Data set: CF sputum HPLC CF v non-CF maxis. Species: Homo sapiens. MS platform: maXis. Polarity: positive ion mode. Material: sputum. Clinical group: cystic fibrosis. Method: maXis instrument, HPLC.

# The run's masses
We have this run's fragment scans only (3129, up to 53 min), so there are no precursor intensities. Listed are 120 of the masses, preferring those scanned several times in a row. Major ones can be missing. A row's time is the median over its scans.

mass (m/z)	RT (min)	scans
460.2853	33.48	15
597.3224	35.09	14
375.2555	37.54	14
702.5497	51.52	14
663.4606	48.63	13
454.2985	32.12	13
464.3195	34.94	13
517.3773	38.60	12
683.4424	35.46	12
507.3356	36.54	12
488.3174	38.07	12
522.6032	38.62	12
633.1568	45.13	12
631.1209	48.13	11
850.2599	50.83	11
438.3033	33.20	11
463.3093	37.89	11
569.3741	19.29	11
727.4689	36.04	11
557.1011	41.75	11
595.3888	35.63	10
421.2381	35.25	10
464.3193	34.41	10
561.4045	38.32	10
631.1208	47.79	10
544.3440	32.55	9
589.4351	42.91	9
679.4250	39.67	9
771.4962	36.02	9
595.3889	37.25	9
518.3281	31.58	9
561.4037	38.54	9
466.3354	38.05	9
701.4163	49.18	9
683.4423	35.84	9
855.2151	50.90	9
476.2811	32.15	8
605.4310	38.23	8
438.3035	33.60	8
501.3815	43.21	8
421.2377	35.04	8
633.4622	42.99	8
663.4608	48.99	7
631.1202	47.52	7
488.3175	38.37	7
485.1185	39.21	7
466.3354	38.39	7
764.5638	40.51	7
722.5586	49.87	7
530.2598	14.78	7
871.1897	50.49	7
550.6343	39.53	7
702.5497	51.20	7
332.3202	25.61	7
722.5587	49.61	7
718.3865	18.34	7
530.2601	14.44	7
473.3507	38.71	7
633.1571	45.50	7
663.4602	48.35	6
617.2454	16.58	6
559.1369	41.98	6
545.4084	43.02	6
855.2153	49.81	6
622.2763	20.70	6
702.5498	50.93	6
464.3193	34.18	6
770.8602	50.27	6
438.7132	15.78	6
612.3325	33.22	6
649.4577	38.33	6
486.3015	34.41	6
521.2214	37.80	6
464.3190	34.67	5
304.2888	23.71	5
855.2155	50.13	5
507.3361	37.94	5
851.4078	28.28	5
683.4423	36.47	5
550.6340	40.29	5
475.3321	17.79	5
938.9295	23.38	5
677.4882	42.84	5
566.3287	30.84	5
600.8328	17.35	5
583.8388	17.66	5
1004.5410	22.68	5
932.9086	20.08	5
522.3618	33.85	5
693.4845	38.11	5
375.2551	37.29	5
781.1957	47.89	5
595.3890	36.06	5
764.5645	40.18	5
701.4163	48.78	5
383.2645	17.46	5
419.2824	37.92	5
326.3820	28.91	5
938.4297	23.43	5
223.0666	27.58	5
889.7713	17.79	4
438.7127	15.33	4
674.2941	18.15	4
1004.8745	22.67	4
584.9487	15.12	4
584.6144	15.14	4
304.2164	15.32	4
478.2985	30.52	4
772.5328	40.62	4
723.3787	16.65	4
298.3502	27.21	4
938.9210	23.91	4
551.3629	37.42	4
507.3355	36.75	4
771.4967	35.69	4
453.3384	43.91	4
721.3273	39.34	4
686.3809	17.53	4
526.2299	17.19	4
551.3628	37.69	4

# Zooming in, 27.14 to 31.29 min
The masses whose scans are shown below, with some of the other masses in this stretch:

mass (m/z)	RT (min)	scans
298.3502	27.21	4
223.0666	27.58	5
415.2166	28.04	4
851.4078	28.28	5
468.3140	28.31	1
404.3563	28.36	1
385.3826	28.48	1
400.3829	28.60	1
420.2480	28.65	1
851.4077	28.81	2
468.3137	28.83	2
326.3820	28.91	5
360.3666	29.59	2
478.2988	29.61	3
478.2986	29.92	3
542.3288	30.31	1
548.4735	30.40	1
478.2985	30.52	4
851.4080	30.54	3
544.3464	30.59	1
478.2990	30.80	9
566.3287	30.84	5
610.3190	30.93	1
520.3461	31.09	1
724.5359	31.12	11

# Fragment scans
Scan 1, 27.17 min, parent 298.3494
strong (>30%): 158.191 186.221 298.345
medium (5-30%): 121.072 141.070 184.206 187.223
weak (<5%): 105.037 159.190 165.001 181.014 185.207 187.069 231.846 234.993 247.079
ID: Best ion formula, uncertain: C20H44N+. This scan alone may not settle the call.
Peaks:
158.191: C10H24N+
184.206: C12H26N+
186.221: C12H28N+
298.345: C20H44N+ (precursor)

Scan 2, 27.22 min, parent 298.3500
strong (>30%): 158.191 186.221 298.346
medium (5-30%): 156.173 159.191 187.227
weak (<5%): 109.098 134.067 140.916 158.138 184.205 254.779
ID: The ion is C20H44N+.
Peaks:
156.173: C10H22N+
158.191: C10H24N+
184.205: C12H26N+
186.221: C12H28N+
298.346: C20H44N+ (precursor)

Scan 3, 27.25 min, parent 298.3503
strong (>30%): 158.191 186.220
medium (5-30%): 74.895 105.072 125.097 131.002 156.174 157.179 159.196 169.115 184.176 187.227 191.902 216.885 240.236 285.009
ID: The ion is C20H44N+. Likely class: Organonitrogen compounds.
Peaks:
156.174: C10H22N+
158.191: C10H24N+
186.220: C12H28N+

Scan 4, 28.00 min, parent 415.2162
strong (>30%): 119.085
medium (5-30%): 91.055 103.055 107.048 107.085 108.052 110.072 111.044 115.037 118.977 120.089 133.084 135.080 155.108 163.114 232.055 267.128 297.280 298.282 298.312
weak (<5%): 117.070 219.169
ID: Best ion formula, uncertain: C24H32ClN2O2+.
Peaks:
91.055: C7H7+
103.055: C8H7+
107.048: C7H7O+
107.085: C8H11+
111.044: C6H7O2+
117.070: C9H9+
119.085: C9H11+
135.080: C9H11O+
155.108: C9H15O2+
267.128: C14H20ClN2O+

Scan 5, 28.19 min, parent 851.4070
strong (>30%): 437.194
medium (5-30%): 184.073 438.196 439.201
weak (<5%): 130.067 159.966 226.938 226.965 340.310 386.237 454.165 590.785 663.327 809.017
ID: Best ion formula, uncertain: C48H60NaO12+.

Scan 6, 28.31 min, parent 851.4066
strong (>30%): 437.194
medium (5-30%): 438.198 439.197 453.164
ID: Best ion formula, uncertain: C48H60NaO12+.

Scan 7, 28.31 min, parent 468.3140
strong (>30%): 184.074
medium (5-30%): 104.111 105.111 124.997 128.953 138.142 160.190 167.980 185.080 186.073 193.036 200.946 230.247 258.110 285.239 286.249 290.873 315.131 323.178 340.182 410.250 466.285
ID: The ion is C22H47NO7P+.
Peaks:
230.247: C14H32NO+
258.110: C8H21NO6P+
285.239: C17H33O3+

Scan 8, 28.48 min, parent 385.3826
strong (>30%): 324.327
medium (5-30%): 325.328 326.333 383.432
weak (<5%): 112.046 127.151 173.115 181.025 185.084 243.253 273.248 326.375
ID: Best ion formula, uncertain: C23H49N2O2+.
Chance of each structure for C23H48N2O2 [M+H]+:
0.49 N,N-dimethyl-3-(octadecanoylamino)propan-1-amine oxide, CCCCCCCCCCCCCCCCCC(=O)NCCC[N+](C)(C)[O-]
0.51 something else
Peaks:
324.327: C21H42NO+ (C2H7NO lost)
326.375: C22H48N+ (CHNO2 lost)

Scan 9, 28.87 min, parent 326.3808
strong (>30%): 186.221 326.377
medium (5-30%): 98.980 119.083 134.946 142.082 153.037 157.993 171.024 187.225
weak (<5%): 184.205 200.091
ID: Tentatively Didecyl-dimethylammonium, CCCCCCCCCC[N+](C)(C)CCCCCCCCCC or a related isomer (C22H48N, [M]+). This scan alone may not settle the call.
Chance of each structure for C22H48N [M]+:
0.31 Didecyl-dimethylammonium, CCCCCCCCCC[N+](C)(C)CCCCCCCCCC
0.69 something else
Peaks:
184.205: C12H26N+
186.221: C12H28N+
326.377: C22H48N+ (precursor)

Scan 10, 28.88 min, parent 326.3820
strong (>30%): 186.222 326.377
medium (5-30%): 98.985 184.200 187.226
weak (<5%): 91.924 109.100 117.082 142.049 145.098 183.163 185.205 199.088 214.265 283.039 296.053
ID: Tentatively Didecyl-dimethylammonium, CCCCCCCCCC[N+](C)(C)CCCCCCCCCC or a related isomer (C22H48N, [M]+).
Chance of each structure for C22H48N [M]+:
0.47 Didecyl-dimethylammonium, CCCCCCCCCC[N+](C)(C)CCCCCCCCCC
0.53 something else
Peaks:
186.222: C12H28N+
326.377: C22H48N+ (precursor)

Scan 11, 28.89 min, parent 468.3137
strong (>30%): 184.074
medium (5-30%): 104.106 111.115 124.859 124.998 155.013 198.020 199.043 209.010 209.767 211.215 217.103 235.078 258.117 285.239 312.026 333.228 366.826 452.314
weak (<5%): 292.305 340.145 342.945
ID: Best ion formula, uncertain: C22H47NO7P+. This scan alone may not settle the call.
Peaks:
104.106: C5H14NO+
111.115: C8H15+
124.998: C2H6O4P+
285.239: C17H33O3+

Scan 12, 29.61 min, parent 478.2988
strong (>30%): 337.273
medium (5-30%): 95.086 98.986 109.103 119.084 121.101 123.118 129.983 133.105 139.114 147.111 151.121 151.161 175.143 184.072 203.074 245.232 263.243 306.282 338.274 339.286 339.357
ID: Best ion formula, uncertain: C27H44NO4S+. This spectrum alone may not be enough to confirm it.
Peaks:
95.086: C7H11+
119.084: C9H11+
121.101: C9H13+
123.118: C9H15+
133.105: C7H17S+
203.074: C9H15O3S+
337.273: C21H37O3+
339.286: C21H39O3+

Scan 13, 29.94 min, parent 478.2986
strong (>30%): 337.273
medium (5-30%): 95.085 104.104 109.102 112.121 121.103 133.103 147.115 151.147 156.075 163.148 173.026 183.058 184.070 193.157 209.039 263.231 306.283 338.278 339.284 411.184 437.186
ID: Best ion formula, uncertain: C27H44NO4S+. This spectrum alone may not be enough to confirm it.
Peaks:
95.085: C7H11+
109.102: C8H13+
133.103: C7H17S+
147.115: C11H15+
151.147: C11H19+
163.148: C12H19+
173.026: C7H9O3S+
193.157: C13H21O+
337.273: C21H37O3+
339.284: C21H39O3+

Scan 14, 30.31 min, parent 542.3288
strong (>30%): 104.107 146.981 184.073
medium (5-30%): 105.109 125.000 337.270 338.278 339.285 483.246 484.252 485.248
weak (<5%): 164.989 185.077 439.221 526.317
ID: Best ion formula, uncertain: C26H50NNaO7P+.
Peaks:
104.107: C5H14NO+
146.981: C2H5NaO4P+
439.221: C21H37NaO6P+
483.246: C23H41NaO7P+ (C3H9N lost)

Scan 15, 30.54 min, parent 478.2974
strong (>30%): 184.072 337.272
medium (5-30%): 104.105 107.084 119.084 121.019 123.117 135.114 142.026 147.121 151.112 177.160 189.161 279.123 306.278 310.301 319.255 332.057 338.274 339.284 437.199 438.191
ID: Best ion formula, uncertain: C23H45NO7P+.
Peaks:
104.105: C5H14NO+
107.084: C8H11+
119.084: C9H11+
123.117: C9H15+
142.026: C2H9NO4P+
151.112: C10H15O+
184.072: C5H15NO4P+
306.278: C20H36NO+
337.272: C21H37O3+

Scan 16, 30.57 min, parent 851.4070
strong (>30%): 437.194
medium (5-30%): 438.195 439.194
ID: Best ion formula, uncertain: C48H60NaO12+.

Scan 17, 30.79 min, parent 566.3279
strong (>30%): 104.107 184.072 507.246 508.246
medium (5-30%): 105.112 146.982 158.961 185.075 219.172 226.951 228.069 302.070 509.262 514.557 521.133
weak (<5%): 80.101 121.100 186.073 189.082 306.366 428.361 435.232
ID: The ion is C28H50NNaO7P+.
Peaks:
104.107: C5H14NO+
121.100: C9H13+
186.073: C6H13NNaO4+
507.246: C25H41NaO7P+ (C3H9N lost)
508.246: C24H40NNaO7P+ (C4H10 lost)
509.262: C25H43NaO7P+ (C3H7N lost)

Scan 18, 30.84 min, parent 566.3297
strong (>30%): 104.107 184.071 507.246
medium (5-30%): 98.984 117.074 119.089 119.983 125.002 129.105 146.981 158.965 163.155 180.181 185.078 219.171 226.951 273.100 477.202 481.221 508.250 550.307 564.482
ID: The ion is C28H50NNaO7P+.
Peaks:
104.107: C5H14NO+
119.983: C2H3NO3P+
146.981: C2H5NaO4P+
185.078: C7H14NaO4+
219.171: C13H24NaO+
507.246: C25H41NaO7P+ (C3H9N lost)

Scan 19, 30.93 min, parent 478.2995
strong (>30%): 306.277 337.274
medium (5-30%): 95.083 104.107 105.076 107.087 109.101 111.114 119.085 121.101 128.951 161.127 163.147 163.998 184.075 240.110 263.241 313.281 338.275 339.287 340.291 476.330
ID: Best ion formula, uncertain: C27H44NO4S+. This spectrum alone may not be enough to confirm it.
Peaks:
104.107: C5H14NO+
109.101: C8H13+
119.085: C9H11+
121.101: C9H13+
163.147: C12H19+
184.075: C12H10NO+
306.277: C20H36NO+
337.274: C21H37O3+
339.287: C21H39O3+

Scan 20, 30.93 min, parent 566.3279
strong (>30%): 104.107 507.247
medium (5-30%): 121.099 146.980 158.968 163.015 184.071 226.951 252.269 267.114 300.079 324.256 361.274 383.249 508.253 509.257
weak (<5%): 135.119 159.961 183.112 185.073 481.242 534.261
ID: Likely the lipid LPC 20:4 (C28H50NO7P, [M+Na]+). This scan alone may not settle the call.
Peaks:
104.107: C5H14NO+
146.980: C2H5NaO4P+
252.269: C17H34N+
507.247: C25H41NaO7P+ (C3H9N lost)

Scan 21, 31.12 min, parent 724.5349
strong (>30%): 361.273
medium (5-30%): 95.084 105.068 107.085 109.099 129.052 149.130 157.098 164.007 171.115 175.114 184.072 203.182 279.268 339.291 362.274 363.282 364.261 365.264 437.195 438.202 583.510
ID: Best ion formula, uncertain: C41H75NO7P+.
Peaks:
95.084: C7H11+
105.068: C8H9+
107.085: C8H11+
109.099: C8H13+
149.130: C11H17+
171.115: C13H15+
184.072: C5H15NO4P+
279.268: C19H35O+
361.273: C23H37O3+
583.510: C39H67O3+

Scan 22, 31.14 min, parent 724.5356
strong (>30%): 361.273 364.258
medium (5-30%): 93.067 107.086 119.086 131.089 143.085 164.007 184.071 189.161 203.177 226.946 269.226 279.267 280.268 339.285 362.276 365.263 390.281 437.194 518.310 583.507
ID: Best ion formula, uncertain: C41H75NO7P+. This scan alone may not settle the call.
Peaks:
107.086: C8H11+
119.086: C9H11+
143.085: C11H11+
184.071: C5H15NO4P+
203.177: C15H23+
269.226: C20H29+
279.267: C19H35O+
339.285: C21H39O3+
361.273: C23H37O3+
583.507: C39H67O3+

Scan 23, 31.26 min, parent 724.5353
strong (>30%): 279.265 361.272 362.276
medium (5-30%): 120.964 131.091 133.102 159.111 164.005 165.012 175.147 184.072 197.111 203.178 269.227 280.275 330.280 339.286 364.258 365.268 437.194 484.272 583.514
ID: Best ion formula, uncertain: C41H75NO7P+. This scan alone may not settle the call.
Peaks:
133.102: C10H13+
175.147: C13H19+
184.072: C5H15NO4P+
203.178: C15H23+
269.227: C20H29+
279.265: C19H35O+
330.280: C22H36NO+
339.286: C21H39O3+
361.272: C23H37O3+
365.268: C22H37O4+

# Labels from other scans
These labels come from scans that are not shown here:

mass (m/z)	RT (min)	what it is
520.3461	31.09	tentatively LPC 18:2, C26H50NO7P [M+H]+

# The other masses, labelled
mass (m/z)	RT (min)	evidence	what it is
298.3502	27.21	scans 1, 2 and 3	tentatively C20H44N+
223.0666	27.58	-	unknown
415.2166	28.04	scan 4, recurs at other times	tentatively C24H32ClN2O2+ (perhaps background, or a peak's tail)
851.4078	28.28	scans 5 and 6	tentatively C48H60NaO12+
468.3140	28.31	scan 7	C22H47NO7P+
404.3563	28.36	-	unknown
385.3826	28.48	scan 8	tentatively C23H49N2O2+
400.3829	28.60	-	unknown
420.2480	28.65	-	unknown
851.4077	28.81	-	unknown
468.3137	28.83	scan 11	tentatively C22H47NO7P+
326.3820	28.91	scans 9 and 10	tentatively Didecyl-dimethylammonium or an isomer, C22H48N [M]+, usually a lab contaminant
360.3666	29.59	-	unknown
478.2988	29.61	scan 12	tentatively C27H44NO4S+
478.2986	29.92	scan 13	tentatively C27H44NO4S+
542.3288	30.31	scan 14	tentatively C26H50NNaO7P+
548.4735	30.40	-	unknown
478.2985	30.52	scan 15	tentatively C23H45NO7P+
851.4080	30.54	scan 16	tentatively C48H60NaO12+
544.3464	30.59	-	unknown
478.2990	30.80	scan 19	tentatively C27H44NO4S+
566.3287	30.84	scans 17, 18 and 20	likely LPC 20:4, C28H50NO7P [M+Na]+
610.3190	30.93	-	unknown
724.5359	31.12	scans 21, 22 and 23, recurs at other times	tentatively C41H75NO7P+ (perhaps background, or a peak's tail)